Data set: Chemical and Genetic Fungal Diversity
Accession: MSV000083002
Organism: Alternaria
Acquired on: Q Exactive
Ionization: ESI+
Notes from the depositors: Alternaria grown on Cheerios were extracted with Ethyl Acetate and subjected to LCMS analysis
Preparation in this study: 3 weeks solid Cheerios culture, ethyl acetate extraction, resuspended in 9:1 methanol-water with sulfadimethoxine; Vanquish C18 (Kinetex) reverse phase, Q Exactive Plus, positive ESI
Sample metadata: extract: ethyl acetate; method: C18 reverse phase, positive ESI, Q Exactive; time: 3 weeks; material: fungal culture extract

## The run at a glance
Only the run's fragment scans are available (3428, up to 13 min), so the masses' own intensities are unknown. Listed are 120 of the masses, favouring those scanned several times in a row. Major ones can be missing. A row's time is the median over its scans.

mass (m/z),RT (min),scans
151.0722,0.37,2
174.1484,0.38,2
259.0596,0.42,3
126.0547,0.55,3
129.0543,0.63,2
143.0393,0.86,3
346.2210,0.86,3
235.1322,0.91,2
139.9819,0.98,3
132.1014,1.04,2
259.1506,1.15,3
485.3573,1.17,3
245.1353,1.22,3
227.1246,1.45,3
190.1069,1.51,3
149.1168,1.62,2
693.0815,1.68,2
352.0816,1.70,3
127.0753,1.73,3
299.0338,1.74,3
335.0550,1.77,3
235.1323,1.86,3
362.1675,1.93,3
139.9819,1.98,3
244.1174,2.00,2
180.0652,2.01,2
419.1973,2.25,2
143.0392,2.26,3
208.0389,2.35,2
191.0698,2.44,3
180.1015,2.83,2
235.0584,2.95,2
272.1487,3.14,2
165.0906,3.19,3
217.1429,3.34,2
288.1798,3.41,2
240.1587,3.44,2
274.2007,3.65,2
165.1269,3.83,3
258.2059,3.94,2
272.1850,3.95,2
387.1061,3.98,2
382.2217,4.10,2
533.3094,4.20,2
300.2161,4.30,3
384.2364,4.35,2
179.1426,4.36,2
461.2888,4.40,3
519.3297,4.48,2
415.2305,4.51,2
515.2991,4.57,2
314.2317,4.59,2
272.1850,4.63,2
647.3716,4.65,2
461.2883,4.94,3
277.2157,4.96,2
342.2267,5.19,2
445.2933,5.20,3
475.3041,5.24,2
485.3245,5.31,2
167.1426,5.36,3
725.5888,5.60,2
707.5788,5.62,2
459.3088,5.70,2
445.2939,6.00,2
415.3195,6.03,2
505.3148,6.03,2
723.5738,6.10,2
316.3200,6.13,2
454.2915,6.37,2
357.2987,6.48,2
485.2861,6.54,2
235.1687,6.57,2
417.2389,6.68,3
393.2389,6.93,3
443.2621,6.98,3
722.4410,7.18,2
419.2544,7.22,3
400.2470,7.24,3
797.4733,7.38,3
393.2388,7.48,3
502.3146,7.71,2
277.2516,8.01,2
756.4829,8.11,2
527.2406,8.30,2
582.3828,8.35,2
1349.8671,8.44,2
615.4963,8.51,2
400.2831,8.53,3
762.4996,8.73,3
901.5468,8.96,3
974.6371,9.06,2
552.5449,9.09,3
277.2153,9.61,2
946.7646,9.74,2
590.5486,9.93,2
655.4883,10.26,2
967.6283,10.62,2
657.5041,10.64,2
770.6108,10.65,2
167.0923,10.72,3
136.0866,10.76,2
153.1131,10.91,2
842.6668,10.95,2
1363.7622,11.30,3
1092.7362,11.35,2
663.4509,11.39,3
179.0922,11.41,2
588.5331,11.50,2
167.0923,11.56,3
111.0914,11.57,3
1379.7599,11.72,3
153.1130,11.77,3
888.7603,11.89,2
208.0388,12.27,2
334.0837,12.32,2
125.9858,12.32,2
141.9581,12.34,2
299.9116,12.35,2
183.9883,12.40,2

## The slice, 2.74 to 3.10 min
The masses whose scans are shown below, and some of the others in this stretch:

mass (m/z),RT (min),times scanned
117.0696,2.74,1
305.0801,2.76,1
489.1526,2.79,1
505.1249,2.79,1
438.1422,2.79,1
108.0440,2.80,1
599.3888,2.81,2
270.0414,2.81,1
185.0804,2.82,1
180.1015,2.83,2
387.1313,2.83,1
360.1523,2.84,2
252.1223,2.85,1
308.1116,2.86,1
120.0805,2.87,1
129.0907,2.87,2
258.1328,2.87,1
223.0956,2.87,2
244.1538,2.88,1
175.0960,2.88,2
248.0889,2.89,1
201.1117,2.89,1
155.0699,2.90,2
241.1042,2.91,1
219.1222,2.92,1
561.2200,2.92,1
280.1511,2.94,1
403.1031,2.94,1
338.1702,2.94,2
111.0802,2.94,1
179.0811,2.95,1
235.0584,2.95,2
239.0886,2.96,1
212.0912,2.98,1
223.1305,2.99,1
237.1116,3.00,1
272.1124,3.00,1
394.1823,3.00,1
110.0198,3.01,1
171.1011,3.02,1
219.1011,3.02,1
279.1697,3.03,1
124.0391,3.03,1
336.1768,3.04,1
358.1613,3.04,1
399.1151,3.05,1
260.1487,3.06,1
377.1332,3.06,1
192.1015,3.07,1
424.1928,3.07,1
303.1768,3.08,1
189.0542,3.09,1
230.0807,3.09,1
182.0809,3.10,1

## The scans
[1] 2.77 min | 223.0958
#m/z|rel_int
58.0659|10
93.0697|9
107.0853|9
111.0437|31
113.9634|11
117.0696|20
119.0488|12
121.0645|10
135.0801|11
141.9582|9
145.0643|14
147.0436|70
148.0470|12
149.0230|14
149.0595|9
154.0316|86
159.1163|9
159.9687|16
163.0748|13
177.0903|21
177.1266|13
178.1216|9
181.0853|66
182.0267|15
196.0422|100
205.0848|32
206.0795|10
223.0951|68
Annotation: C12H15O4+; most likely C12H14O4 as [M+H]+. No structure assigned.
Peak formulas, by exact mass:
  223.0951 = precursor
  205.0848 = C12H13O3+ loss of H2O
  181.0853 = C10H13O3+ loss of C2H2O
  177.0903 = C11H13O2+ loss of CH2O2
  163.0748 = C10H11O2+ loss of C2H4O2
  149.0595 = C9H9O2+ loss of C3H6O2
  149.0230 = C8H5O3+ loss of C4H10O
  147.0436 = C9H7O2+ loss of C3H8O2
  145.0643 = C10H9O+ loss of C2H6O3
  135.0801 = C9H11O+ loss of C3H4O3
  121.0645 = C8H9O+ loss of C4H6O3
  119.0488 = C8H7O+ loss of C4H8O3
  117.0696 = C9H9+ loss of C3H6O4
  111.0437 = C6H7O2+ loss of C6H8O2
  107.0853 = C8H11+ loss of C4H4O4
  93.0697 = C7H9+ loss of C5H6O4

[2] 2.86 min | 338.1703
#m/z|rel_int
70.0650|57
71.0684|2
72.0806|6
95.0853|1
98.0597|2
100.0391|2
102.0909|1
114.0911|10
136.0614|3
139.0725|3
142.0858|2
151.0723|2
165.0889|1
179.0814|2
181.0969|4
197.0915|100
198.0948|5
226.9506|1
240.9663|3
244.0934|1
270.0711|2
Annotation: C16H24N3O5+; most likely C16H23N3O5 as [M+H]+. No structure assigned.
Ranked candidates for C16H23N3O5 [M+H]+:
  CC(=O)NC(C(=O)N1CCCC1C(=O)N1C(=O)CCC1=O)C(C)C (in silico) (11%)
  something else (89%)
Peak formulas, by exact mass:
  197.0915 = C9H13N2O3+ loss of C7H11NO2
  181.0969 = C9H13N2O2+ loss of C7H11NO3
  114.0911 = C6H12NO+
  72.0806 = C4H10N+
  70.0650 = C4H8N+

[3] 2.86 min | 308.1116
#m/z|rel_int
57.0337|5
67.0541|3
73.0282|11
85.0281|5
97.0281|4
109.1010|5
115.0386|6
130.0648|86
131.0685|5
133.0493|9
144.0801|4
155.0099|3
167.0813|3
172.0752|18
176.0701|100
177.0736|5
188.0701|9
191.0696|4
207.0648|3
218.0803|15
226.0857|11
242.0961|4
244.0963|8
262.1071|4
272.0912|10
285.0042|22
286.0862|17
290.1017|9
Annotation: C15H18NO6+; most likely C15H17NO6 as [M+H]+. No structure assigned.
Peak formulas, by exact mass:
  290.1017 = C15H16NO5+ loss of H2O
  272.0912 = C15H14NO4+ loss of 2 H2O
  262.1071 = C14H16NO4+ loss of CH2O2
  244.0963 = C14H14NO3+ loss of CH2O2 + H2O
  226.0857 = C14H12NO2+
  218.0803 = C12H12NO3+ loss of C3H6O3
  188.0701 = C11H10NO2+ loss of C4H8O4
  176.0701 = C10H10NO2+ loss of C5H8O4
  172.0752 = C11H10NO+ loss of C4H8O5
  144.0801 = C10H10N+ loss of C5H8O6
  133.0493 = C5H9O4+ loss of C10H9NO2
  130.0648 = C9H8N+ loss of C6H10O6
  115.0386 = C5H7O3+ loss of C10H11NO3
  109.1010 = C8H13+ loss of C7H5NO6
  97.0281 = C5H5O2+
  85.0281 = C4H5O2+
  73.0282 = C3H5O2+
  57.0337 = C3H5O+

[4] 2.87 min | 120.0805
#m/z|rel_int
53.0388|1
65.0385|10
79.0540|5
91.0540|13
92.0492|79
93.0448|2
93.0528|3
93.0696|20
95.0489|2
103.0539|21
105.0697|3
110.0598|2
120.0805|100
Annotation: The ion is C8H10N+.
Peak formulas, by exact mass:
  120.0805 = precursor
  103.0539 = C8H7+ loss of NH3
  93.0696 = C7H9+ loss of HCN
  92.0492 = C6H6N+ loss of C2H4
  91.0540 = C7H7+ loss of CH3N
  79.0540 = C6H7+ loss of C2H3N
  65.0385 = C5H5+ loss of C3H5N

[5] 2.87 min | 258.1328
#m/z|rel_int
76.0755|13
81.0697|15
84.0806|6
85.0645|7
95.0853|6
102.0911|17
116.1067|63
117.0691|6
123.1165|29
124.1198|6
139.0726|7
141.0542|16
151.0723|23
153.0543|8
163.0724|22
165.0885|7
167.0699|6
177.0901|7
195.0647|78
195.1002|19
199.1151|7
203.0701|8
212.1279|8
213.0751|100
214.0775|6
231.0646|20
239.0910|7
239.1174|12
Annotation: The ion is C12H20NO5+.
Peak formulas, by exact mass:
  213.0751 = C10H13O5+ loss of C2H7N
  212.1279 = C11H18NO3+ loss of CH2O2
  195.1002 = C11H15O3+ loss of CH5NO2
  195.0647 = C10H11O4+
  177.0901 = C11H13O2+
  167.0699 = C9H11O3+ loss of C3H9NO2
  153.0543 = C8H9O3+ loss of C4H11NO2
  141.0542 = C7H9O3+ loss of C5H11NO2
  117.0691 = C9H9+
  95.0853 = C7H11+ loss of C5H9NO5
  85.0645 = C5H9O+ loss of C7H11NO4
  81.0697 = C6H9+ loss of C6H11NO5

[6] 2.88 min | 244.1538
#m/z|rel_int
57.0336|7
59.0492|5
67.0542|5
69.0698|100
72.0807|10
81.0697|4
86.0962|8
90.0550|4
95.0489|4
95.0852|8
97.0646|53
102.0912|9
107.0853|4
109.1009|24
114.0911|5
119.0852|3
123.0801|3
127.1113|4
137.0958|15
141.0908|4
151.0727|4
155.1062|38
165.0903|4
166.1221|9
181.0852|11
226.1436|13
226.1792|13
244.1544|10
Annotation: The ion is C12H22NO4+.
Peak formulas, by exact mass:
  244.1544 = precursor
  226.1436 = C12H20NO3+ loss of H2O
  181.0852 = C10H13O3+
  166.1221 = C10H16NO+ loss of C2H6O3
  155.1062 = C9H15O2+ loss of C3H7NO2
  141.0908 = C8H13O2+ loss of C4H9NO2
  137.0958 = C9H13O+ loss of C3H9NO3
  127.1113 = C8H15O+ loss of C4H7NO3
  109.1009 = C8H13+ loss of C4H9NO4
  97.0646 = C6H9O+ loss of C6H13NO3
  95.0852 = C7H11+ loss of C5H11NO4
  81.0697 = C6H9+ loss of C6H13NO4
  69.0698 = C5H9+ loss of C7H13NO4
  67.0542 = C5H7+ loss of C7H15NO4
  59.0492 = C3H7O+ loss of C9H15NO3
  57.0336 = C3H5O+ loss of C9H17NO3

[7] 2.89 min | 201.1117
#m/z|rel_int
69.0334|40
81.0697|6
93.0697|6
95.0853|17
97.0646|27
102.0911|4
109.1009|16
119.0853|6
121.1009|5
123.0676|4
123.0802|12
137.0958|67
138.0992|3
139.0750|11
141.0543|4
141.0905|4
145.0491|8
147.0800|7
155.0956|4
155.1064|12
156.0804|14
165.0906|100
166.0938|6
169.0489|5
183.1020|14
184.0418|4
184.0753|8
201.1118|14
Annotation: The ion is C10H17O4+.
Peak formulas, by exact mass:
  201.1118 = precursor
  183.1020 = C10H15O3+ loss of H2O
  165.0906 = C10H13O2+ loss of 2 H2O
  155.1064 = C9H15O2+ loss of CH2O2
  147.0800 = C10H11O+ loss of 3 H2O
  145.0491 = C6H9O4+ loss of C4H8
  141.0543 = C7H9O3+ loss of C3H8O
  139.0750 = C8H11O2+ loss of C2H6O2
  137.0958 = C9H13O+ loss of CH2O2 + H2O
  123.0802 = C8H11O+ loss of C2H6O3
  119.0853 = C9H11+
  109.1009 = C8H13+ loss of C2H4O4
  97.0646 = C6H9O+ loss of C4H8O3
  95.0853 = C7H11+ loss of C3H6O4
  93.0697 = C7H9+ loss of C3H8O4
  81.0697 = C6H9+ loss of C4H8O4
  69.0334 = C4H5O+ loss of C6H12O3

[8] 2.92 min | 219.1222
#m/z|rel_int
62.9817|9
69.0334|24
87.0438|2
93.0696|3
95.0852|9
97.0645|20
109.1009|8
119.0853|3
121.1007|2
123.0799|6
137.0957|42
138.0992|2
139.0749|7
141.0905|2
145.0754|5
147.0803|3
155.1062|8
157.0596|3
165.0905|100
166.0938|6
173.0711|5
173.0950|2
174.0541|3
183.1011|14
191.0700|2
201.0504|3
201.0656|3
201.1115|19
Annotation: [M+H]+ of C10H18O5; a weak lead is Hydroxysebacic acid, O=C(O)CCCCCCC(O)CC(=O)O or something close to it.
Peak formulas, by exact mass:
  201.1115 = C10H17O4+ loss of H2O
  183.1011 = C10H15O3+ loss of 2 H2O
  165.0905 = C10H13O2+ loss of 3 H2O
  155.1062 = C9H15O2+ loss of CH2O2 + H2O
  139.0749 = C8H11O2+
  137.0957 = C9H13O+
  123.0799 = C8H11O+
  109.1009 = C8H13+ loss of C2H6O5
  97.0645 = C6H9O+ loss of C4H10O4
  95.0852 = C7H11+ loss of C3H8O5
  69.0334 = C4H5O+ loss of C6H14O4

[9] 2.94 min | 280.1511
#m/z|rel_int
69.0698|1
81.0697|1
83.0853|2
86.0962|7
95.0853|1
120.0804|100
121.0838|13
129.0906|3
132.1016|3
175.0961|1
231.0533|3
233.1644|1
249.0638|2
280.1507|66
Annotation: Best ion formula, uncertain: C13H23NNaO4+. Another ion of the same compound would help confirm this.
Peak formulas, by exact mass:
  280.1507 = precursor
  120.0804 = C8H10N+
  86.0962 = C5H12N+ loss of C8H11NaO4

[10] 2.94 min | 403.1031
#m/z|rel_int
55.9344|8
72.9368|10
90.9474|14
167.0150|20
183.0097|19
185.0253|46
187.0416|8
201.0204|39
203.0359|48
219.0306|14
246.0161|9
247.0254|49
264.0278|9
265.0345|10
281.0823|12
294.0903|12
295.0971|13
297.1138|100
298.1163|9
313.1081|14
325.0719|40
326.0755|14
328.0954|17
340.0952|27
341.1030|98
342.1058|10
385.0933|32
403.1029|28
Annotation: Likely iron adduct ion: FeC14H25N3O7+.

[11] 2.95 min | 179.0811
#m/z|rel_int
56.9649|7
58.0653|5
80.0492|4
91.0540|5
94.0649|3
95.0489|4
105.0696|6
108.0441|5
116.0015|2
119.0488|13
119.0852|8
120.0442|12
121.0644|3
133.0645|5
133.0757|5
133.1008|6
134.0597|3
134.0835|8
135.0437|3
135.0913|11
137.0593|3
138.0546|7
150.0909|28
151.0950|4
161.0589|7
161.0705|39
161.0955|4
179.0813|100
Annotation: The ion is C9H11N2O2+.
Peak formulas, by exact mass:
  179.0813 = precursor
  161.0705 = C9H9N2O+ loss of H2O
  138.0546 = C7H8NO2+ loss of C2H3N
  137.0593 = C8H9O2+ loss of CH2N2
  135.0913 = C8H11N2+ loss of CO2
  135.0437 = C8H7O2+ loss of CH4N2
  134.0835 = C8H10N2+•
  134.0597 = C8H8NO+ loss of CH3NO
  133.0757 = C8H9N2+ loss of CH2O2
  121.0644 = C8H9O+ loss of CH2N2O
  120.0442 = C7H6NO+ loss of C2H5NO
  119.0488 = C8H7O+ loss of CH4N2O
  108.0441 = C6H6NO+ loss of C3H5NO
  105.0696 = C8H9+ loss of CH2N2O2
  95.0489 = C6H7O+ loss of C3H4N2O
  94.0649 = C6H8N+ loss of C3H3NO2
  91.0540 = C7H7+ loss of C2H4N2O2
  80.0492 = C5H6N+ loss of C4H5NO2
  58.0653 = C3H8N+ loss of C6H3NO2

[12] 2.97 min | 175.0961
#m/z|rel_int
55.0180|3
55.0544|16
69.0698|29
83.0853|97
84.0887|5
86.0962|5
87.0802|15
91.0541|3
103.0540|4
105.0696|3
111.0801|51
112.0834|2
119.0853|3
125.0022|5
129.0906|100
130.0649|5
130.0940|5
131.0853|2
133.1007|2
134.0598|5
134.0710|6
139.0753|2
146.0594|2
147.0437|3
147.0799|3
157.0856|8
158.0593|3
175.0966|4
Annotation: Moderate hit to Suberic acid, O=C(O)CCCCCCC(=O)O; C8H14O4 as [M+H]+. The formula is firmer than the structure.
Peak formulas, by exact mass:
  175.0966 = precursor
  157.0856 = C8H13O3+ loss of H2O
  139.0753 = C8H11O2+ loss of 2 H2O
  129.0906 = C7H13O2+ loss of CH2O2
  111.0801 = C7H11O+ loss of CH2O2 + H2O
  87.0802 = C5H11O+ loss of C3H4O3
  83.0853 = C6H11+ loss of C2H4O4
  69.0698 = C5H9+ loss of C3H6O4
  55.0544 = C4H7+ loss of C4H8O4
  55.0180 = C3H3O+ loss of C5H12O3

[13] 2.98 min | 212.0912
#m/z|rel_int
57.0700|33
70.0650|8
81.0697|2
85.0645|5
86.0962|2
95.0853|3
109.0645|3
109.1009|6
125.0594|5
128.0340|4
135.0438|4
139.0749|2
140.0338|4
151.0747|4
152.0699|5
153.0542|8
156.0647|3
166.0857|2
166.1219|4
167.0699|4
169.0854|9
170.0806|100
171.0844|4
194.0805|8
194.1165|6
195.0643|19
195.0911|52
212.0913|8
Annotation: The ion is C10H14NO4+.
Peak formulas, by exact mass:
  212.0913 = precursor
  195.0643 = C10H11O4+ loss of NH3
  194.0805 = C10H12NO3+ loss of H2O
  170.0806 = C8H12NO3+ loss of C2H2O
  169.0854 = C9H13O3+ loss of HNCO
  167.0699 = C9H11O3+ loss of CH3NO
  153.0542 = C8H9O3+ loss of C2H5NO
  152.0699 = C8H10NO2+ loss of C2H4O2
  125.0594 = C7H9O2+ loss of C3H5NO2
  109.1009 = C8H13+ loss of C2HNO4
  85.0645 = C5H9O+ loss of C5H5NO3
  70.0650 = C4H8N+ loss of C6H6O4
  57.0700 = C4H9+ loss of C6H5NO4

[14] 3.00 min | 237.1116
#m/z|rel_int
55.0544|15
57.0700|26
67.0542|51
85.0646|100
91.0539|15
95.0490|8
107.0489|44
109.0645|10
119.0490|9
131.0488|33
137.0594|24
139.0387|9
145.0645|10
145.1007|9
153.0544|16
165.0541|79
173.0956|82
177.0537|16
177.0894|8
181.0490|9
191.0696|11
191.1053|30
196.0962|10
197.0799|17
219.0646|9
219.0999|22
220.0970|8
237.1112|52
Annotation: The ion is C13H17O4+.
Peak formulas, by exact mass:
  237.1112 = precursor
  197.0799 = C10H13O4+ loss of C3H4
  191.1053 = C12H15O2+ loss of CH2O2
  191.0696 = C11H11O3+ loss of C2H6O
  181.0490 = C9H9O4+ loss of C4H8
  177.0537 = C10H9O3+ loss of C3H8O
  173.0956 = C12H13O+ loss of CH2O2 + H2O
  165.0541 = C9H9O3+ loss of C4H8O
  153.0544 = C8H9O3+ loss of C5H8O
  145.1007 = C11H13+ loss of C2H4O4
  145.0645 = C10H9O+ loss of C3H8O3
  139.0387 = C7H7O3+ loss of C6H10O
  137.0594 = C8H9O2+ loss of C5H8O2
  131.0488 = C9H7O+ loss of C4H10O3
  119.0490 = C8H7O+ loss of C5H10O3
  109.0645 = C7H9O+ loss of C6H8O3
  107.0489 = C7H7O+ loss of C6H10O3
  95.0490 = C6H7O+ loss of C7H10O3
  91.0539 = C7H7+ loss of C6H10O4
  85.0646 = C5H9O+ loss of C8H8O3
  67.0542 = C5H7+ loss of C8H10O4
  57.0700 = C4H9+ loss of C9H8O4
  55.0544 = C4H7+ loss of C9H10O4

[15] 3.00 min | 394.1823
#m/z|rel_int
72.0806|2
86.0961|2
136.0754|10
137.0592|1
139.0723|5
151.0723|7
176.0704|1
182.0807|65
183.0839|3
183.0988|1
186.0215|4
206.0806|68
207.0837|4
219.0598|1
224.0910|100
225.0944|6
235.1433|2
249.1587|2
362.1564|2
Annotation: Low-mass fragments fit 136.0754 C8H10NO+.

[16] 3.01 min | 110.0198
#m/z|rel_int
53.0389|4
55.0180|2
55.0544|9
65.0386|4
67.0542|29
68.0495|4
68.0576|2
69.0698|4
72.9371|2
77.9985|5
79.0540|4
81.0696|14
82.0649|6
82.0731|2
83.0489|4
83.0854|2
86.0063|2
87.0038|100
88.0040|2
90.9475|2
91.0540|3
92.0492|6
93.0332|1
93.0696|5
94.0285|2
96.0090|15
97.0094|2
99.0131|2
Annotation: Not annotated.

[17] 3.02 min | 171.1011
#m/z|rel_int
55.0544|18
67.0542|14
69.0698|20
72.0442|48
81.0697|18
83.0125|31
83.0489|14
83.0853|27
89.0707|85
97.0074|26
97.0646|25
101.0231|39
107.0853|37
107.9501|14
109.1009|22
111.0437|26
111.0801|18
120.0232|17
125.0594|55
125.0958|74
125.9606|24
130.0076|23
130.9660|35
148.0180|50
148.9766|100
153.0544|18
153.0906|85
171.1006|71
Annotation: C9H15O3+; most likely C9H14O3 as [M+H]+. No structure assigned.
Peak formulas, by exact mass:
  171.1006 = precursor
  153.0906 = C9H13O2+ loss of H2O
  125.0958 = C8H13O+ loss of CH2O2
  125.0594 = C7H9O2+ loss of C2H6O
  111.0801 = C7H11O+ loss of C2H4O2
  111.0437 = C6H7O2+ loss of C3H8O
  109.1009 = C8H13+ loss of CH2O3
  107.0853 = C8H11+ loss of CH2O2 + H2O
  101.0231 = C4H5O3+ loss of C5H10
  97.0646 = C6H9O+ loss of C3H6O2
  83.0853 = C6H11+ loss of C3H4O3
  83.0489 = C5H7O+ loss of C4H8O2
  83.0125 = C4H3O2+ loss of C5H12O
  81.0697 = C6H9+ loss of C3H6O3
  69.0698 = C5H9+ loss of C4H6O3
  67.0542 = C5H7+ loss of C4H8O3
  55.0544 = C4H7+ loss of C5H8O3

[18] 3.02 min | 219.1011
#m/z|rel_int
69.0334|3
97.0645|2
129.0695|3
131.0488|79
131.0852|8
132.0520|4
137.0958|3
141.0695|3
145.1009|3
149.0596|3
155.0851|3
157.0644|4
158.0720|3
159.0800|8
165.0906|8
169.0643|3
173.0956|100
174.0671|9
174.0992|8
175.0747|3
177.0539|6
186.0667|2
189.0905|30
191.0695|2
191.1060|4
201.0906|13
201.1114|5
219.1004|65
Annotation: The ion is C13H15O3+.
Peak formulas, by exact mass:
  219.1004 = precursor
  201.0906 = C13H13O2+ loss of H2O
  191.1060 = C12H15O2+ loss of CO
  189.0905 = C12H13O2+ loss of CH2O
  177.0539 = C10H9O3+ loss of C3H6
  173.0956 = C12H13O+ loss of CH2O2
  165.0906 = C10H13O2+ loss of C3H2O
  159.0800 = C11H11O+ loss of C2H4O2
  157.0644 = C11H9O+ loss of C2H6O2
  131.0852 = C10H11+ loss of C3H4O3
  131.0488 = C9H7O+ loss of C4H8O2

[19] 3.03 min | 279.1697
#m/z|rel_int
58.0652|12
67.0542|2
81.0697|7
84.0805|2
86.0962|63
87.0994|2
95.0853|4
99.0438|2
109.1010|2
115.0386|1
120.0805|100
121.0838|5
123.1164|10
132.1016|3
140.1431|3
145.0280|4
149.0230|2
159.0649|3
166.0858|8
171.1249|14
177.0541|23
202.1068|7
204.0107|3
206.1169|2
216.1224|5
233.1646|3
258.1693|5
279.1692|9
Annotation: Formula C15H22N2O3, ion [M+H]+. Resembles H-Leu-Phe-OH (CC(C)CC(N)C(=O)NC(Cc1ccccc1)C(=O)O) but not peak for peak; possibly an isomer. The isomer H-Phe-Leu-OH (CC(C)CC(NC(=O)C(N)Cc1ccccc1)C(=O)O) fits about as well.
Peak formulas, by exact mass:
  279.1692 = precursor
  166.0858 = C9H12NO2+ loss of C6H11NO
  120.0805 = C8H10N+ loss of C7H13NO3
  86.0962 = C5H12N+ loss of C10H11NO3
  84.0805 = C5H10N+ loss of C10H13NO3

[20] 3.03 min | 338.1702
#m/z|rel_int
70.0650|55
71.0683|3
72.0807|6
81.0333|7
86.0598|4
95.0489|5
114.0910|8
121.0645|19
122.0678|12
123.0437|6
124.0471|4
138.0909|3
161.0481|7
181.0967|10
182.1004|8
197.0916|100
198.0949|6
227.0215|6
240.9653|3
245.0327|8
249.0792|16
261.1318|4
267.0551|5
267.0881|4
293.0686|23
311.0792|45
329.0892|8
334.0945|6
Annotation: C16H24N3O5+; most likely C16H23N3O5 as [M+H]+. No structure assigned.
Peak formulas, by exact mass:
  197.0916 = C9H13N2O3+ loss of C7H11NO2
  181.0967 = C9H13N2O2+ loss of C7H11NO3
  123.0437 = C7H7O2+
  121.0645 = C8H9O+
  114.0910 = C6H12NO+
  95.0489 = C6H7O+
  81.0333 = C5H5O+
  72.0807 = C4H10N+
  70.0650 = C4H8N+

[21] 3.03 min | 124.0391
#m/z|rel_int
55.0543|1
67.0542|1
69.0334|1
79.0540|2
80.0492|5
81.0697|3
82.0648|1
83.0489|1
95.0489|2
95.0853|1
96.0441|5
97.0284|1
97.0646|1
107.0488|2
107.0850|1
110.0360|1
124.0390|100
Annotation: [M+H]+ of C6H5NO2, probably nicotinic acid, O=C(O)c1cccnc1.

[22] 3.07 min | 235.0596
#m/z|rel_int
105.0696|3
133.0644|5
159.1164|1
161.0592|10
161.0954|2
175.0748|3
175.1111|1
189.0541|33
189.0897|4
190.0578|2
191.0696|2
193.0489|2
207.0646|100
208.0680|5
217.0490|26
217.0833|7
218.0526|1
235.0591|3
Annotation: C12H11O5+; most likely C12H10O5 as [M+H]+. No structure assigned.
Peak formulas, by exact mass:
  235.0591 = precursor
  217.0490 = C12H9O4+ loss of H2O
  207.0646 = C11H11O4+ loss of CO
  189.0541 = C11H9O3+ loss of CH2O2
  161.0592 = C10H9O2+ loss of C2H2O3
  133.0644 = C9H9O+ loss of C3H2O4

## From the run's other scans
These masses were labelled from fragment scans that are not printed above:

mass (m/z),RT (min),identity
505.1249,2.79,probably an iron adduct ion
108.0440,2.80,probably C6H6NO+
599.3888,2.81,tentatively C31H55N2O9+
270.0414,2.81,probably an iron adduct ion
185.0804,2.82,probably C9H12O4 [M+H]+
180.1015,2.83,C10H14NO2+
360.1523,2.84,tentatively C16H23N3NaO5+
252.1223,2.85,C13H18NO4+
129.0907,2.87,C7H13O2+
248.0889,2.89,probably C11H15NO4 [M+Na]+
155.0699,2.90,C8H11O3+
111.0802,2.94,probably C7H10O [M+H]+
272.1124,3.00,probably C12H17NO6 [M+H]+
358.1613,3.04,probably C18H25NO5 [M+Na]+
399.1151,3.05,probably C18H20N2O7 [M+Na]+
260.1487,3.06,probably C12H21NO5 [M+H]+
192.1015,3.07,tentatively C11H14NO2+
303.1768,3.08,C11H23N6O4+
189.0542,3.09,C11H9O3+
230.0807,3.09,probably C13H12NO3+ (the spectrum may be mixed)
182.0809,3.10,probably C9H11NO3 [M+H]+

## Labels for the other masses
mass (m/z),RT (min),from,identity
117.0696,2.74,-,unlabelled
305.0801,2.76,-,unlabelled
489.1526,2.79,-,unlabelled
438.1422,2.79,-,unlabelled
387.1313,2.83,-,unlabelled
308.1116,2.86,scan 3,probably C15H17NO6 [M+H]+
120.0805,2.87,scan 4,C8H10N+
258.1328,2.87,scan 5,C12H20NO5+
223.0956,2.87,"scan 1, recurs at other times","probably C12H14O4 [M+H]+ (perhaps background, or a peak's tail)"
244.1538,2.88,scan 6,C12H22NO4+
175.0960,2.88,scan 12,"tentatively Suberic acid or an isomer, C8H14O4 [M+H]+"
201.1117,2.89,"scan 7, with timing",probably [M+H-H2O]+ of the molecule that gives 219.1222 (tentatively Hydroxysebacic acid or an isomer)
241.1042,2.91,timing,probably [M+Na]+ of the molecule that gives 219.1222 (tentatively Hydroxysebacic acid or an isomer)
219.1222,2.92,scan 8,"tentatively Hydroxysebacic acid or an isomer, C10H18O5 [M+H]+"
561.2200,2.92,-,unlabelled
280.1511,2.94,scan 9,tentatively C13H23NNaO4+
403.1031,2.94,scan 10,probably an iron adduct ion
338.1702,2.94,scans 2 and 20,probably C16H23N3O5 [M+H]+
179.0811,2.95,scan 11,C9H11N2O2+
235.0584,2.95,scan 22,probably C12H10O5 [M+H]+
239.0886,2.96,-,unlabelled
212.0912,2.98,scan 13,C10H14NO4+
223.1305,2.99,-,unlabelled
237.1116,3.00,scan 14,C13H17O4+
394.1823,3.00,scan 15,unlabelled
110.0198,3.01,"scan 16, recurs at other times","unlabelled (perhaps background, or a peak's tail)"
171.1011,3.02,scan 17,probably C9H14O3 [M+H]+
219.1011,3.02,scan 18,C13H15O3+
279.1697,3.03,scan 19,"tentatively H-Leu-Phe-OH or an isomer, C15H22N2O3 [M+H]+"
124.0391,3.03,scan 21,"likely nicotinic acid, C6H5NO2 [M+H]+"
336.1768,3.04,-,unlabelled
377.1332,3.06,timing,probably [M+H]+ of the molecule that gives 399.1151 (C18H20N2O7)
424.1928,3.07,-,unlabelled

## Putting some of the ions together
- At 2.92 min, 3 masses probably come from one molecule, tentatively Hydroxysebacic acid or an isomer (C10H18O5): 219.1222 [M+H]+, 241.1042 [M+Na]+ and 201.1117 [M+H-H2O]+.
- At 3.05 min, 2 masses probably come from one molecule, C18H20N2O7: 399.1151 [M+Na]+ and 377.1332 [M+H]+.